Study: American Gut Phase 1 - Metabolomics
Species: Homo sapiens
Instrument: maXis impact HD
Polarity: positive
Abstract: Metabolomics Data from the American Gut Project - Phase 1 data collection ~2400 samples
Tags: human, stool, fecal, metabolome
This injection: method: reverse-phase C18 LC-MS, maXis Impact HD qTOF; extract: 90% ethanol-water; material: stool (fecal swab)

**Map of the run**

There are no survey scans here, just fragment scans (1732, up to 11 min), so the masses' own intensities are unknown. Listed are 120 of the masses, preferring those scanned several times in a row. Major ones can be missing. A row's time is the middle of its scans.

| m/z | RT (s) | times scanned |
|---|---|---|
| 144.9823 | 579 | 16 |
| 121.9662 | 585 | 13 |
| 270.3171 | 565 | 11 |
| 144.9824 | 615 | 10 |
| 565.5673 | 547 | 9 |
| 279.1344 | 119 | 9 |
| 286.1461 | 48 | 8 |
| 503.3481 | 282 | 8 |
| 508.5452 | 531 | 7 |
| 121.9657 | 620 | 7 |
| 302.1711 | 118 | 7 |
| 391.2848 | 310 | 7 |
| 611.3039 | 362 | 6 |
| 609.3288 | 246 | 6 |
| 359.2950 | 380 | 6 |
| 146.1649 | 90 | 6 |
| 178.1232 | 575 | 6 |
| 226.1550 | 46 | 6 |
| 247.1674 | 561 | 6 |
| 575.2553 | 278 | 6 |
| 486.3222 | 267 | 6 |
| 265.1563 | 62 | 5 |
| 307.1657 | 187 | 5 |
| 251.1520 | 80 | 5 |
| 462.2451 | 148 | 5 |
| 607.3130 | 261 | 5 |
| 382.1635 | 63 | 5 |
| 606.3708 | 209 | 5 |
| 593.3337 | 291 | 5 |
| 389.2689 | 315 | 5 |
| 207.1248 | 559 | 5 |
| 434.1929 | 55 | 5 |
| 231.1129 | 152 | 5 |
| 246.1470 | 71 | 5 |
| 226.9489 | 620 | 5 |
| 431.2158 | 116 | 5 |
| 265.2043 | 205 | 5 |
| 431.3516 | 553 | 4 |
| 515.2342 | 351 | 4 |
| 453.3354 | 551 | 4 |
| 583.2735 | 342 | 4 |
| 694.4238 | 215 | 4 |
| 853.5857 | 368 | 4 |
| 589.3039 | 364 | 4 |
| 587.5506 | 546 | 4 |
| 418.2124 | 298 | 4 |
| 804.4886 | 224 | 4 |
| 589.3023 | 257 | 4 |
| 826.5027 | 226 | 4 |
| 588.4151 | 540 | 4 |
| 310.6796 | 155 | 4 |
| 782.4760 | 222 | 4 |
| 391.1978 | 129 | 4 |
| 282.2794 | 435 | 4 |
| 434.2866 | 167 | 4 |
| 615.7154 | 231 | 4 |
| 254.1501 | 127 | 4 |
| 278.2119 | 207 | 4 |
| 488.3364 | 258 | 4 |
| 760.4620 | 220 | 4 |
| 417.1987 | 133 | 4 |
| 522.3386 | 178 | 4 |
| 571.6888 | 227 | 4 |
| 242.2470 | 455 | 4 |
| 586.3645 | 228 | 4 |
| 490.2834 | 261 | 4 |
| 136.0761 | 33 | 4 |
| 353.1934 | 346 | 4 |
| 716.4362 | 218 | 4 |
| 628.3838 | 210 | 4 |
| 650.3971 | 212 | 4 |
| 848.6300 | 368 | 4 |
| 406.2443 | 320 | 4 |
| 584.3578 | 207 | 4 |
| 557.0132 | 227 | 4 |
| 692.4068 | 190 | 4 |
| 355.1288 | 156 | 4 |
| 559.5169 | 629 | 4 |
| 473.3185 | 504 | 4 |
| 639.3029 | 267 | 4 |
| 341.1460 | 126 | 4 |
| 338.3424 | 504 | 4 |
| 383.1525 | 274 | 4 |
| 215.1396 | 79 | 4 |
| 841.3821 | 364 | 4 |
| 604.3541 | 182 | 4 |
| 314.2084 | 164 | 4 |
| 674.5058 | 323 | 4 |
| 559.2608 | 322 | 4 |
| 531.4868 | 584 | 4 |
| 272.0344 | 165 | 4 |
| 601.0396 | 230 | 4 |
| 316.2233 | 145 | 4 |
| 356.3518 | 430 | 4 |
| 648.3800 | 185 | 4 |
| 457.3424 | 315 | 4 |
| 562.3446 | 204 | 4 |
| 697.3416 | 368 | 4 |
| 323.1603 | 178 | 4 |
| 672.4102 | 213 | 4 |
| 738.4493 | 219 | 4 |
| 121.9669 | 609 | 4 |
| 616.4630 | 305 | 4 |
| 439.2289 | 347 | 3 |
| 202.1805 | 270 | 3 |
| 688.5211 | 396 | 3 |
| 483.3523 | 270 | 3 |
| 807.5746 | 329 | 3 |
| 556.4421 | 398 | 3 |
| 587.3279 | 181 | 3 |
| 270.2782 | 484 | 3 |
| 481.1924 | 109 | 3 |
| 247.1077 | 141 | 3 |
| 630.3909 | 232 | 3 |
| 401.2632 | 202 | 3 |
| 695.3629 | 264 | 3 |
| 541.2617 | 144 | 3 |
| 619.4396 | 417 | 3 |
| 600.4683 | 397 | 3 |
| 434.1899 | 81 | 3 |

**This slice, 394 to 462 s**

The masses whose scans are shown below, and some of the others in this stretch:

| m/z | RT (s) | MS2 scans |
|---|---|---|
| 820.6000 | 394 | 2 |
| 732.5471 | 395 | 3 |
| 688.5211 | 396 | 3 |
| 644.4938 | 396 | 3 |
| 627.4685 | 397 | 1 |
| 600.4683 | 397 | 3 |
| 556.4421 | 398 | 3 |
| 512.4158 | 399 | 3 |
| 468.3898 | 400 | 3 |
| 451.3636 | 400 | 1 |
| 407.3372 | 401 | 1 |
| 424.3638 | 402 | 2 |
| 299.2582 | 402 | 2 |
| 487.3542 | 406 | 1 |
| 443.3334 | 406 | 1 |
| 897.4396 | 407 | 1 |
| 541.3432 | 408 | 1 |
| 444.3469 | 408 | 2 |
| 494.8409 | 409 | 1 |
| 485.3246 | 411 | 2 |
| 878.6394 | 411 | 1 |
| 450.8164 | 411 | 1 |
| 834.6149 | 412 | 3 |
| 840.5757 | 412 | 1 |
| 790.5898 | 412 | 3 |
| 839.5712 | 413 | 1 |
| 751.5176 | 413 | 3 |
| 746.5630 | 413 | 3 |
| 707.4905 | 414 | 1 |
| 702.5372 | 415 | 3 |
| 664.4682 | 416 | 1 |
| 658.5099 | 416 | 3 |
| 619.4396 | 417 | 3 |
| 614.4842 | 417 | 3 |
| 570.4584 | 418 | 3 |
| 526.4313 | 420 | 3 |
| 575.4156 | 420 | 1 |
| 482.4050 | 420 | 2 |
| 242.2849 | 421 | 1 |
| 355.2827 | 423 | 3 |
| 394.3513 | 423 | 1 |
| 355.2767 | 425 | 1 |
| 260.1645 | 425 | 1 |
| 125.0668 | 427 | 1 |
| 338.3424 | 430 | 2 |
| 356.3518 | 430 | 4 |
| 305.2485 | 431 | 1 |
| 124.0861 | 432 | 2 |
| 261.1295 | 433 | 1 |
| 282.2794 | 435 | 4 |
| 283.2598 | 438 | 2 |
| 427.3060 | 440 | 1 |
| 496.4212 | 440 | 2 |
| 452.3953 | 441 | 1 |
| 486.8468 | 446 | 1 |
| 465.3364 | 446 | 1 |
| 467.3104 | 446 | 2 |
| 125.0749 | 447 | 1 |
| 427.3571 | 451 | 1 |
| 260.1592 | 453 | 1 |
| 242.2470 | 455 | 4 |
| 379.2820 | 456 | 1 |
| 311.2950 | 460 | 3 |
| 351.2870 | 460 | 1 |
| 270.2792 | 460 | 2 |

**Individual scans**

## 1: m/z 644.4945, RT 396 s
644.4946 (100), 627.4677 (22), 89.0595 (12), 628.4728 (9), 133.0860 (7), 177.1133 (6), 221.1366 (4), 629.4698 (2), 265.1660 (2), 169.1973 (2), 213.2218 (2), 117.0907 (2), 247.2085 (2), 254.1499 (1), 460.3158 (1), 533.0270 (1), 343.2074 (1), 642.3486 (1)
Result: Ion C32H70NO11+, likely [M+NH4]+ of C32H66O11; structure open. Estimated probability 0.93. Likely class: Organooxygen compounds.
Structure candidates for C32H66O11 [M+NH4]+, most likely first:
- CCCCCCCCCCCCOCCOCCOCCOCCOCCOCCOCCOCCOCCOCCO: 51%
- something else: 49%
Fragment ions:
- 89.0595 C4H9O2+
- 117.0907 C6H13O2+
- 133.0860 C6H13O3+
- 177.1133 C8H17O4+
- 213.2218 C14H29O+
- 265.1660 C12H25O6+
- 627.4677 C32H67O11+ (NH3 lost)
- 644.4946 C32H70NO11+ (precursor)

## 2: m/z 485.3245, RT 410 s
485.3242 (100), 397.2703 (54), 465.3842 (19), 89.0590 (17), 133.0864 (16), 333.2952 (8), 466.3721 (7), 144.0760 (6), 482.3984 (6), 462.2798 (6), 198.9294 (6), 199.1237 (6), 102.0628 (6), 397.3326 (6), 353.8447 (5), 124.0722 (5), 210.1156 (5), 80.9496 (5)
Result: Best ion formula, uncertain: C30H45O5+. This spectrum alone may not be enough to confirm it.

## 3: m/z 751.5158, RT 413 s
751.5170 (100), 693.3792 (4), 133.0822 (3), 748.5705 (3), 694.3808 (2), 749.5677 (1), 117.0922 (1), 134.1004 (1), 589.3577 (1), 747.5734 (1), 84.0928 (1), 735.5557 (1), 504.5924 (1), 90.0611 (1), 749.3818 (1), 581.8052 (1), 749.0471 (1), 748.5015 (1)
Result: Best ion formula, uncertain: C37H76NaO13+. Another ion of the same compound would help confirm this.

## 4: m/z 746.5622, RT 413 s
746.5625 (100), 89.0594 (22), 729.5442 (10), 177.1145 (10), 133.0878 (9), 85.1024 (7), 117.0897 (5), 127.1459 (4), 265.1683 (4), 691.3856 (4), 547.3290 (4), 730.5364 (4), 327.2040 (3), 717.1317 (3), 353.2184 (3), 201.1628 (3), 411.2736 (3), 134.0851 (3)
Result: Best ion formula, uncertain: C37H80NO13+.

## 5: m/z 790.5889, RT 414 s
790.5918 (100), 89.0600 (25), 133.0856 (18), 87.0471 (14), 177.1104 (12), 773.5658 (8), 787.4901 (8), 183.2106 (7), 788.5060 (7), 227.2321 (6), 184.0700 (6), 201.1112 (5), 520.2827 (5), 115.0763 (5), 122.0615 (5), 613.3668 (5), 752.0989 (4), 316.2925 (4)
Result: Best ion formula, uncertain: C39H84NO14+. A better scan would help confirm this.

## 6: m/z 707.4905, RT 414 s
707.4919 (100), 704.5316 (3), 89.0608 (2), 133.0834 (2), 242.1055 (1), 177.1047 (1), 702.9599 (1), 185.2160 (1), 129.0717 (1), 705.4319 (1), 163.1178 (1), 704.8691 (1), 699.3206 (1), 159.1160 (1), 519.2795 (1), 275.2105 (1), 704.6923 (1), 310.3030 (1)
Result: Best ion formula, uncertain: C35H72NaO12+. Another ion of the same compound would help confirm this.

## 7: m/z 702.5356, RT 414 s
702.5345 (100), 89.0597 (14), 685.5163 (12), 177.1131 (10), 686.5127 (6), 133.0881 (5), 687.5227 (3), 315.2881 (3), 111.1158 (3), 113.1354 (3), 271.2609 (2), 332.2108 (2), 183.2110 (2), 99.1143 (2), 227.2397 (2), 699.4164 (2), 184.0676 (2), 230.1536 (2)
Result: Best ion formula, uncertain: C35H76NO12+. A better scan would help confirm this.

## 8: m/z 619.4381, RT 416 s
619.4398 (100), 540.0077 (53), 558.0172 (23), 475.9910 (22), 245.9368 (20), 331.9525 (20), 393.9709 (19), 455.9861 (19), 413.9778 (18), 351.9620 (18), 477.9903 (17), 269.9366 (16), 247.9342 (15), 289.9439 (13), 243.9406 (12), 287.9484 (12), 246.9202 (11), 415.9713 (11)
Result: Best ion formula, uncertain: C31H64NaO10+. Another ion of the same compound would help confirm this. Much of the strong signal is not assigned to this ion.

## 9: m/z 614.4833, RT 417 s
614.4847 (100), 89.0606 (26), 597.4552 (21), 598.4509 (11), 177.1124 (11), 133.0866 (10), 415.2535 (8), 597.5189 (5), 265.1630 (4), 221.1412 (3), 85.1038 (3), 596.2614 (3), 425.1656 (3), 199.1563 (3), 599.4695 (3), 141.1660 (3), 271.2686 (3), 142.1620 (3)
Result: Best ion formula, uncertain: C31H68NO10+. Estimated probability 0.74.
Fragment ions:
- 89.0606 C4H9O2+
- 133.0866 C6H13O3+
- 177.1124 C8H17O4+
- 221.1412 C13H19NO2+•
- 415.2535 C18H39O10+
- 597.4552 C31H65O10+ (NH3 lost)
- 598.4509 C30H64NO10+ (CH4 lost)
- 614.4847 C31H68NO10+ (precursor)

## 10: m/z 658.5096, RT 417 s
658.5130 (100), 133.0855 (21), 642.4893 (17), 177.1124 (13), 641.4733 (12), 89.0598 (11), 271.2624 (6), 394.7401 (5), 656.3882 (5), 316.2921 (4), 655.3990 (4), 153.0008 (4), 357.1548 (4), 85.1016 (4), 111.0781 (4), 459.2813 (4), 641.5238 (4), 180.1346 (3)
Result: Best ion formula, uncertain: C33H72NO11+.

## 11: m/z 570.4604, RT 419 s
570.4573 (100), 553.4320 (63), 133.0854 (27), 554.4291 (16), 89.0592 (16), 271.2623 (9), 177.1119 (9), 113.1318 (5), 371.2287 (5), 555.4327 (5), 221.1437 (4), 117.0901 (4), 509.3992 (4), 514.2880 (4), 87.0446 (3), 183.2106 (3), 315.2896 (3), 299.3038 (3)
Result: Ion formula C29H64NO9+; adduct and structure open. Estimated probability 0.97.
Fragment ions:
- 87.0446 C4H7O2+
- 89.0592 C4H9O2+
- 113.1318 C8H17+
- 133.0854 C6H13O3+
- 177.1119 C8H17O4+
- 183.2106 C13H27+
- 271.2623 C17H35O2+
- 371.2287 C16H35O9+
- 553.4320 C29H61O9+ (NH3 lost)
- 554.4291 C28H60NO9+ (CH4 lost)
- 570.4573 C29H64NO9+ (precursor)

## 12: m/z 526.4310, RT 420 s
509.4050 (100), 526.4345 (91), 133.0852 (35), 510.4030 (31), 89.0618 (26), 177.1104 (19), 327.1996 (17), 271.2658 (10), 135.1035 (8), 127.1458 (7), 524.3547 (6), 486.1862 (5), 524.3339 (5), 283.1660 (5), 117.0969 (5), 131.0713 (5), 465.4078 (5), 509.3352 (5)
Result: Best ion formula, uncertain: C27H60NO8+. Another ion of the same compound would help confirm this. Estimated probability 0.88.
Fragment ions:
- 131.0713 C6H11O3+
- 509.4050 C27H57O8+ (NH3 lost)
- 510.4030 C26H56NO8+ (CH4 lost)
- 526.4345 C27H60NO8+ (precursor)

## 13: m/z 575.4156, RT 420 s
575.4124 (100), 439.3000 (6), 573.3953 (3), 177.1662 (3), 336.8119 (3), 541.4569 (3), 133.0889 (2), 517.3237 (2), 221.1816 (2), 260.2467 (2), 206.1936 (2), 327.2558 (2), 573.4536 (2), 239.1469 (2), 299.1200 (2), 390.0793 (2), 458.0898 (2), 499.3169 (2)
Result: Best ion formula, uncertain: C29H60NaO9+. Another ion of the same compound would help confirm this.

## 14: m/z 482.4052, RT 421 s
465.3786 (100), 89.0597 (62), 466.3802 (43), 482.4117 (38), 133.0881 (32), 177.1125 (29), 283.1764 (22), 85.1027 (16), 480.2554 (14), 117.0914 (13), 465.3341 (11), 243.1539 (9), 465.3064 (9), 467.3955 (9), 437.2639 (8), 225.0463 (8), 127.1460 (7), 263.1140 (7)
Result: Ion formula C25H56NO7+; adduct and structure open. A better scan would help confirm this. Estimated probability 0.92.
Fragment ions:
- 117.0914 C6H13O2+
- 283.1764 C12H27O7+
- 465.3786 C25H53O7+ (NH3 lost)

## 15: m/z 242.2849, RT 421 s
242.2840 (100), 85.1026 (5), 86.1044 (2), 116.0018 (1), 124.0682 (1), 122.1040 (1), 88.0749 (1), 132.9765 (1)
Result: Best ion formula, uncertain: C16H36N+.

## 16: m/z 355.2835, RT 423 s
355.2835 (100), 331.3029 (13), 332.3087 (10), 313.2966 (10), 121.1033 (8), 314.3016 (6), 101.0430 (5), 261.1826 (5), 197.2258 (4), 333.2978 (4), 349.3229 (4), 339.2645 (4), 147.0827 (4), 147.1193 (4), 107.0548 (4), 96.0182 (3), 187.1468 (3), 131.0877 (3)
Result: Best ion formula, uncertain: C21H39O4+. A better scan would help confirm this.

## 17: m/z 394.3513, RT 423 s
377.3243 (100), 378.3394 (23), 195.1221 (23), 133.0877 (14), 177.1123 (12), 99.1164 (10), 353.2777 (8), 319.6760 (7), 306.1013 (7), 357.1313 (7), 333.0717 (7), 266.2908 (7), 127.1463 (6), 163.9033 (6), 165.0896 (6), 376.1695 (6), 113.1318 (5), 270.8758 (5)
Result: Best ion formula, uncertain: C21H48NO5+. A better scan would help confirm this.

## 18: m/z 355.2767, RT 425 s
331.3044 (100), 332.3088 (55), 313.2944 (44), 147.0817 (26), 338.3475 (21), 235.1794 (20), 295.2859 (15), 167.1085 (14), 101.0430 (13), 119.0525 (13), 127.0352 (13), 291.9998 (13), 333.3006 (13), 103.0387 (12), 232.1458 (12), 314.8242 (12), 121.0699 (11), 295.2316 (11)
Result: Low-mass fragments fit 103.0387 C4H7O3+.

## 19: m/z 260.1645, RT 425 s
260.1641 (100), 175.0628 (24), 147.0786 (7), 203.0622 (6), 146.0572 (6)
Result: Tentatively 2-heptyl-3-hydroxy-4(1H)-Quinolone, CCCCCCCc1nc2ccccc2c(O)c1O (C16H21NO2, [M+H]+). Estimated probability 0.58.
Structure candidates for C16H21NO2 [M+H]+, most likely first:
- 2-heptyl-3-hydroxy-4(1H)-Quinolone, CCCCCCCc1nc2ccccc2c(O)c1O: 58%
- something else: 42%
Fragment ions:
- 175.0628 C10H9NO2+•
- 260.1641 C16H22NO2+ (precursor)

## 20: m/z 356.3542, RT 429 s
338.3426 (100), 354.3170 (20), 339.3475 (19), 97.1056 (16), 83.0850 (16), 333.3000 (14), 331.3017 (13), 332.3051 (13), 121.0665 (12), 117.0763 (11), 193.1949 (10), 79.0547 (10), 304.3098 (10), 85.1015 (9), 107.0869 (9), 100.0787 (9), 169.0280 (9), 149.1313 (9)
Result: Ion formula C22H46NO2+; adduct and structure open. A better scan would help confirm this. Estimated probability 0.96.
Fragment ions:
- 79.0547 C6H7+
- 83.0850 C6H11+
- 85.1015 C6H13+
- 193.1949 C14H25+
- 338.3426 C22H44NO+ (H2O lost)

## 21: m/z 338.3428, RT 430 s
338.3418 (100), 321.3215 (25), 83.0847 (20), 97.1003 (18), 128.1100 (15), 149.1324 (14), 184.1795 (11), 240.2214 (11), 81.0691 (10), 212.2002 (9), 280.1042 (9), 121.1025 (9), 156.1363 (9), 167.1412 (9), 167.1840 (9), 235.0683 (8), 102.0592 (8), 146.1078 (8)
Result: Best ion formula, uncertain: C22H44NO+.

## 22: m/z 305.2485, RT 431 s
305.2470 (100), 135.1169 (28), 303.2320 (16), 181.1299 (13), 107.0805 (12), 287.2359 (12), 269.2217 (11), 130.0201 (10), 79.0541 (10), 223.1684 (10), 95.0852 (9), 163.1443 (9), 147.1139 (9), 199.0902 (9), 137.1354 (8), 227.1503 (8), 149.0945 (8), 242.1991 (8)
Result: Ion formula C20H33O2+; adduct and structure open.

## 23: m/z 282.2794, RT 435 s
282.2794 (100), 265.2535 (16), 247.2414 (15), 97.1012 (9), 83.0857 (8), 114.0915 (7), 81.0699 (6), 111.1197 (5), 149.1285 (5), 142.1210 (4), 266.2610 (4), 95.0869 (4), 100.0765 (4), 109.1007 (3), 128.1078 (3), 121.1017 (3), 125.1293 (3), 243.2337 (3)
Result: Ion formula C18H36NO+; adduct and structure open. Estimated probability 1.00.
Fragment ions:
- 81.0699 C6H9+
- 83.0857 C6H11+
- 97.1012 C7H13+
- 100.0765 C5H10NO+
- 109.1007 C8H13+
- 114.0915 C6H12NO+
- 121.1017 C9H13+
- 128.1078 C7H14NO+
- 247.2414 C18H31+ (H2O + NH3 lost)
- 265.2535 C18H33O+ (NH3 lost)
- 282.2794 C18H36NO+ (precursor)

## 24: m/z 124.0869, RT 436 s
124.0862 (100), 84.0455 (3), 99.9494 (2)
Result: Ion formula C6H10N3+; adduct and structure open. A better scan would help confirm this.

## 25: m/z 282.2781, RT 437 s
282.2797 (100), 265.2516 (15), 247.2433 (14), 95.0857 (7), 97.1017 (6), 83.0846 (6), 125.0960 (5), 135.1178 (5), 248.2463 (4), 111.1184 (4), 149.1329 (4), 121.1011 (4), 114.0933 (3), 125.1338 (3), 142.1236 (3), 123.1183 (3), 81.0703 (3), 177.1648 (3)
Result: Tentatively the lipid FA 18:1 amide (C18H35NO, [M+H]+). Estimated probability 0.51.
Fragment ions:
- 81.0703 C6H9+
- 95.0857 C7H11+
- 97.1017 C7H13+
- 121.1011 C9H13+
- 125.0960 C8H13O+
- 135.1178 C10H15+
- 142.1236 C8H16NO+
- 149.1329 C11H17+
- 247.2433 C18H31+ (H2O + NH3 lost)
- 265.2516 C18H33O+ (NH3 lost)
- 282.2797 C18H36NO+ (precursor)

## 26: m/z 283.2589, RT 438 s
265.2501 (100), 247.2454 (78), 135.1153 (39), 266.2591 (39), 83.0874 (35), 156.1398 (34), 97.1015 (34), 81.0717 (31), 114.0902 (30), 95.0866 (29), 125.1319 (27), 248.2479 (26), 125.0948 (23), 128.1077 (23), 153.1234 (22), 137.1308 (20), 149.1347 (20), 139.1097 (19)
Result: No confident match or formula.

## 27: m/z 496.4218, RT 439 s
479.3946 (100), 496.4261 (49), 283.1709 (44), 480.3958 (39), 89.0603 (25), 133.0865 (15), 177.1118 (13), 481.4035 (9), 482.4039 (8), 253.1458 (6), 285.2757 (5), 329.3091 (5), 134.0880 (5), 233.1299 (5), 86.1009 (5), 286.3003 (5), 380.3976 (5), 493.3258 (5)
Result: Best ion formula, uncertain: C26H58NO7+. A better scan would help confirm this. Estimated probability 0.72.
Structure candidates for C26H54O7 [M+NH4]+, most likely first:
- 3,6,9,12,15,18-Hexaoxadotriacontan-1-ol, CCCCCCCCCCCCCCOCCOCCOCCOCCOCCOCCO: 25%
- something else: 75%
Fragment ions:
- 479.3946 C26H55O7+ (NH3 lost)
- 496.4261 C26H58NO7+ (precursor)

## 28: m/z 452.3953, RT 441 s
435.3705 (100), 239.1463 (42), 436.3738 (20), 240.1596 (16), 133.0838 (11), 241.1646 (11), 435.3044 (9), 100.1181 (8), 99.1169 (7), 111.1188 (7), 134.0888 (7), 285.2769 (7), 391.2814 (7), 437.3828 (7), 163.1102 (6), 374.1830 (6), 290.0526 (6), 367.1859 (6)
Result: Ion C24H54NO6+, likely [M+NH4]+ of C24H50O6; structure open. A better scan would help confirm this. Estimated probability 0.92.
Structure candidates for C24H50O6 [M+NH4]+, most likely first:
- CCCCCCCCCCCCCCOCCOCCOCCOCCOCCO: 47%
- something else: 53%
Fragment ions:
- 99.1169 C7H15+
- 435.3705 C24H51O6+ (NH3 lost)

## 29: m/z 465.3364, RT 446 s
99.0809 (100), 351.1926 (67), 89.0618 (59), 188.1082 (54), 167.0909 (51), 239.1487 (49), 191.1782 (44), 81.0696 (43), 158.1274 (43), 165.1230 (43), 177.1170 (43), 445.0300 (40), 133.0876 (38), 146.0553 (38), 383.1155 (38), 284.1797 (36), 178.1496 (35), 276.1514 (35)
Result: Best ion formula, uncertain: C29H46NaO3+. Another ion of the same compound would help confirm this. Much of the strong signal is not assigned to this ion.

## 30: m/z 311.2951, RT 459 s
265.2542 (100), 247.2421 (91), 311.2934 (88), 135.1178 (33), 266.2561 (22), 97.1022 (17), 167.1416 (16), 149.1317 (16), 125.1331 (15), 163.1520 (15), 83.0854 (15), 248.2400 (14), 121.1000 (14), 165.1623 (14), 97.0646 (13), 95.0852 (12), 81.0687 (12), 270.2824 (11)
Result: Ion C20H39O2+, likely [M+H]+ of C20H38O2; structure open. Estimated probability 0.95.
Fragment ions:
- 83.0854 C6H11+
- 95.0852 C7H11+
- 97.0646 C6H9O+
- 97.1022 C7H13+
- 125.1331 C9H17+
- 135.1178 C10H15+
- 149.1317 C11H17+
- 247.2421 C18H31+
- 265.2542 C18H33O+ (C2H6O lost)
- 311.2934 C20H39O2+ (precursor)

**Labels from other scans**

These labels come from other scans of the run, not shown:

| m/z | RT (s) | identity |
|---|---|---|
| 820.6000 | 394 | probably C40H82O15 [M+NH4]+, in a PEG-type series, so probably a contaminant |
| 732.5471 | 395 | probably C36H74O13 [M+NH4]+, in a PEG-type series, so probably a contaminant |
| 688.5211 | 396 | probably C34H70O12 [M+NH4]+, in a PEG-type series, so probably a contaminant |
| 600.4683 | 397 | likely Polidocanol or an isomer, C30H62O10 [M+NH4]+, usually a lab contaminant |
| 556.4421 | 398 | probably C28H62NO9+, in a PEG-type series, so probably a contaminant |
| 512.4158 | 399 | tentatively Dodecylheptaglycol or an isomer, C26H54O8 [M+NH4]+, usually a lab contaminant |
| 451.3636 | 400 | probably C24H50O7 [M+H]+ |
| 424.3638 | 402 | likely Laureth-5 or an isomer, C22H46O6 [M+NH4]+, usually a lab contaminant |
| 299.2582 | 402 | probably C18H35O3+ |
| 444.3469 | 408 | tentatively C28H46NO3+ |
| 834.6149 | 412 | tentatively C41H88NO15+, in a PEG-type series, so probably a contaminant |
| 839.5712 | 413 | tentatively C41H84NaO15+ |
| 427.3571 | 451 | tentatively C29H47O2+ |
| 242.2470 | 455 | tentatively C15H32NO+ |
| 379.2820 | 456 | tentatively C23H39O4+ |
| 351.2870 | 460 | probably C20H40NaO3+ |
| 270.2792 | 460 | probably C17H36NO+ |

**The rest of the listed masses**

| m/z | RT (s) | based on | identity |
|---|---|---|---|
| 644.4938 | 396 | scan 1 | probably C32H66O11 [M+NH4]+, in a PEG-type series, so probably a contaminant |
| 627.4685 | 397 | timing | probably [M+H]+ of the molecule that gives 644.4938 (C32H66O11), in a PEG-type series, so probably a contaminant |
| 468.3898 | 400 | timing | probably [M+NH4]+ of the molecule that gives 451.3636 (C24H50O7) |
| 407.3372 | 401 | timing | probably [M+H]+ of the molecule that gives 424.3638 (likely Laureth-5 or an isomer), usually a lab contaminant |
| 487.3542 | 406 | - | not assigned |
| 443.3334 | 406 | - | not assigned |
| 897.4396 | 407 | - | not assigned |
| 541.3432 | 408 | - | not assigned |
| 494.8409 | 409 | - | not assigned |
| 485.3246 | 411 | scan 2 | tentatively C30H45O5+ |
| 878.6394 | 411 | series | probably an ethoxylated polymer, in a series with steps of C2H4O |
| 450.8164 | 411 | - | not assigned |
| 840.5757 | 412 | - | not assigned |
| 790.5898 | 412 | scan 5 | tentatively C39H84NO14+, in a PEG-type series, so probably a contaminant |
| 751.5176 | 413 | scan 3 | tentatively C37H76NaO13+ |
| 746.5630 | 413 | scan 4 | tentatively C37H80NO13+, in a PEG-type series, so probably a contaminant |
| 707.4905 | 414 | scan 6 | tentatively C35H72NaO12+ |
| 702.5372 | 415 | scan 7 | tentatively C35H76NO12+, in a PEG-type series, so probably a contaminant |
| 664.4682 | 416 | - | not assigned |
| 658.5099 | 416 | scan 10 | tentatively C33H72NO11+, in a PEG-type series, so probably a contaminant |
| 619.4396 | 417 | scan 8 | tentatively C31H64NaO10+ (the spectrum may be mixed) |
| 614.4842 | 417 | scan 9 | tentatively C31H68NO10+, in a PEG-type series, so probably a contaminant |
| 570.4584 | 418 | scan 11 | C29H64NO9+, in a PEG-type series, so probably a contaminant |
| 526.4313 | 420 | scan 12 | tentatively C27H60NO8+, in a PEG-type series, so probably a contaminant |
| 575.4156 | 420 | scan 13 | tentatively C29H60NaO9+ |
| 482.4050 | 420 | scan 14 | probably C25H56NO7+, in a PEG-type series, so probably a contaminant |
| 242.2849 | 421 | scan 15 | tentatively C16H36N+ |
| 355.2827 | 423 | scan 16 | tentatively C21H39O4+ |
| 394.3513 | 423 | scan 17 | tentatively C21H48NO5+ |
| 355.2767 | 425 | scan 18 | not assigned |
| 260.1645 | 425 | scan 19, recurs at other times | tentatively 2-heptyl-3-hydroxy-4(1H)-Quinolone, C16H21NO2 [M+H]+ (perhaps background, or a peak's tail) |
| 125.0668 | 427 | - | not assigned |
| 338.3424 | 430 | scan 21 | tentatively C22H44NO+ |
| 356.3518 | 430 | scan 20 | probably C22H46NO2+ |
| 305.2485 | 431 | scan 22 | probably C20H33O2+ |
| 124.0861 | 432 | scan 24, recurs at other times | probably C6H10N3+ (perhaps background, or a peak's tail) |
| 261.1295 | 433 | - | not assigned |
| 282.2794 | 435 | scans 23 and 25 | tentatively FA 18:1 amide, C18H35NO [M+H]+, usually a lab contaminant |
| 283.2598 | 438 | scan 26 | not assigned |
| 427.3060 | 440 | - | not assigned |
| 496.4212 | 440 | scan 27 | tentatively C26H58NO7+ |
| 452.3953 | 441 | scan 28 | probably C24H50O6 [M+NH4]+ |
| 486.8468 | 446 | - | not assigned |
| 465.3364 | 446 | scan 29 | tentatively C29H46NaO3+ (the spectrum may be mixed) |
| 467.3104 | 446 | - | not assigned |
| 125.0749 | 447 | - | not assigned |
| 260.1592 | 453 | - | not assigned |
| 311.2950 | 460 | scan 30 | probably C20H38O2 [M+H]+ |

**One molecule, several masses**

- At 396 s, 2 masses probably come from one molecule, C32H66O11, in a PEG-type series, so probably a contaminant: 644.4938 [M+NH4]+ and 627.4685 [M+H]+.
- At 400 s, 2 masses probably come from one molecule, C24H50O7: 451.3636 [M+H]+ and 468.3898 [M+NH4]+.
- At 402 s, 2 masses probably come from one molecule, likely Laureth-5 or an isomer (C22H46O6), usually a lab contaminant: 424.3638 [M+NH4]+ and 407.3372 [M+H]+.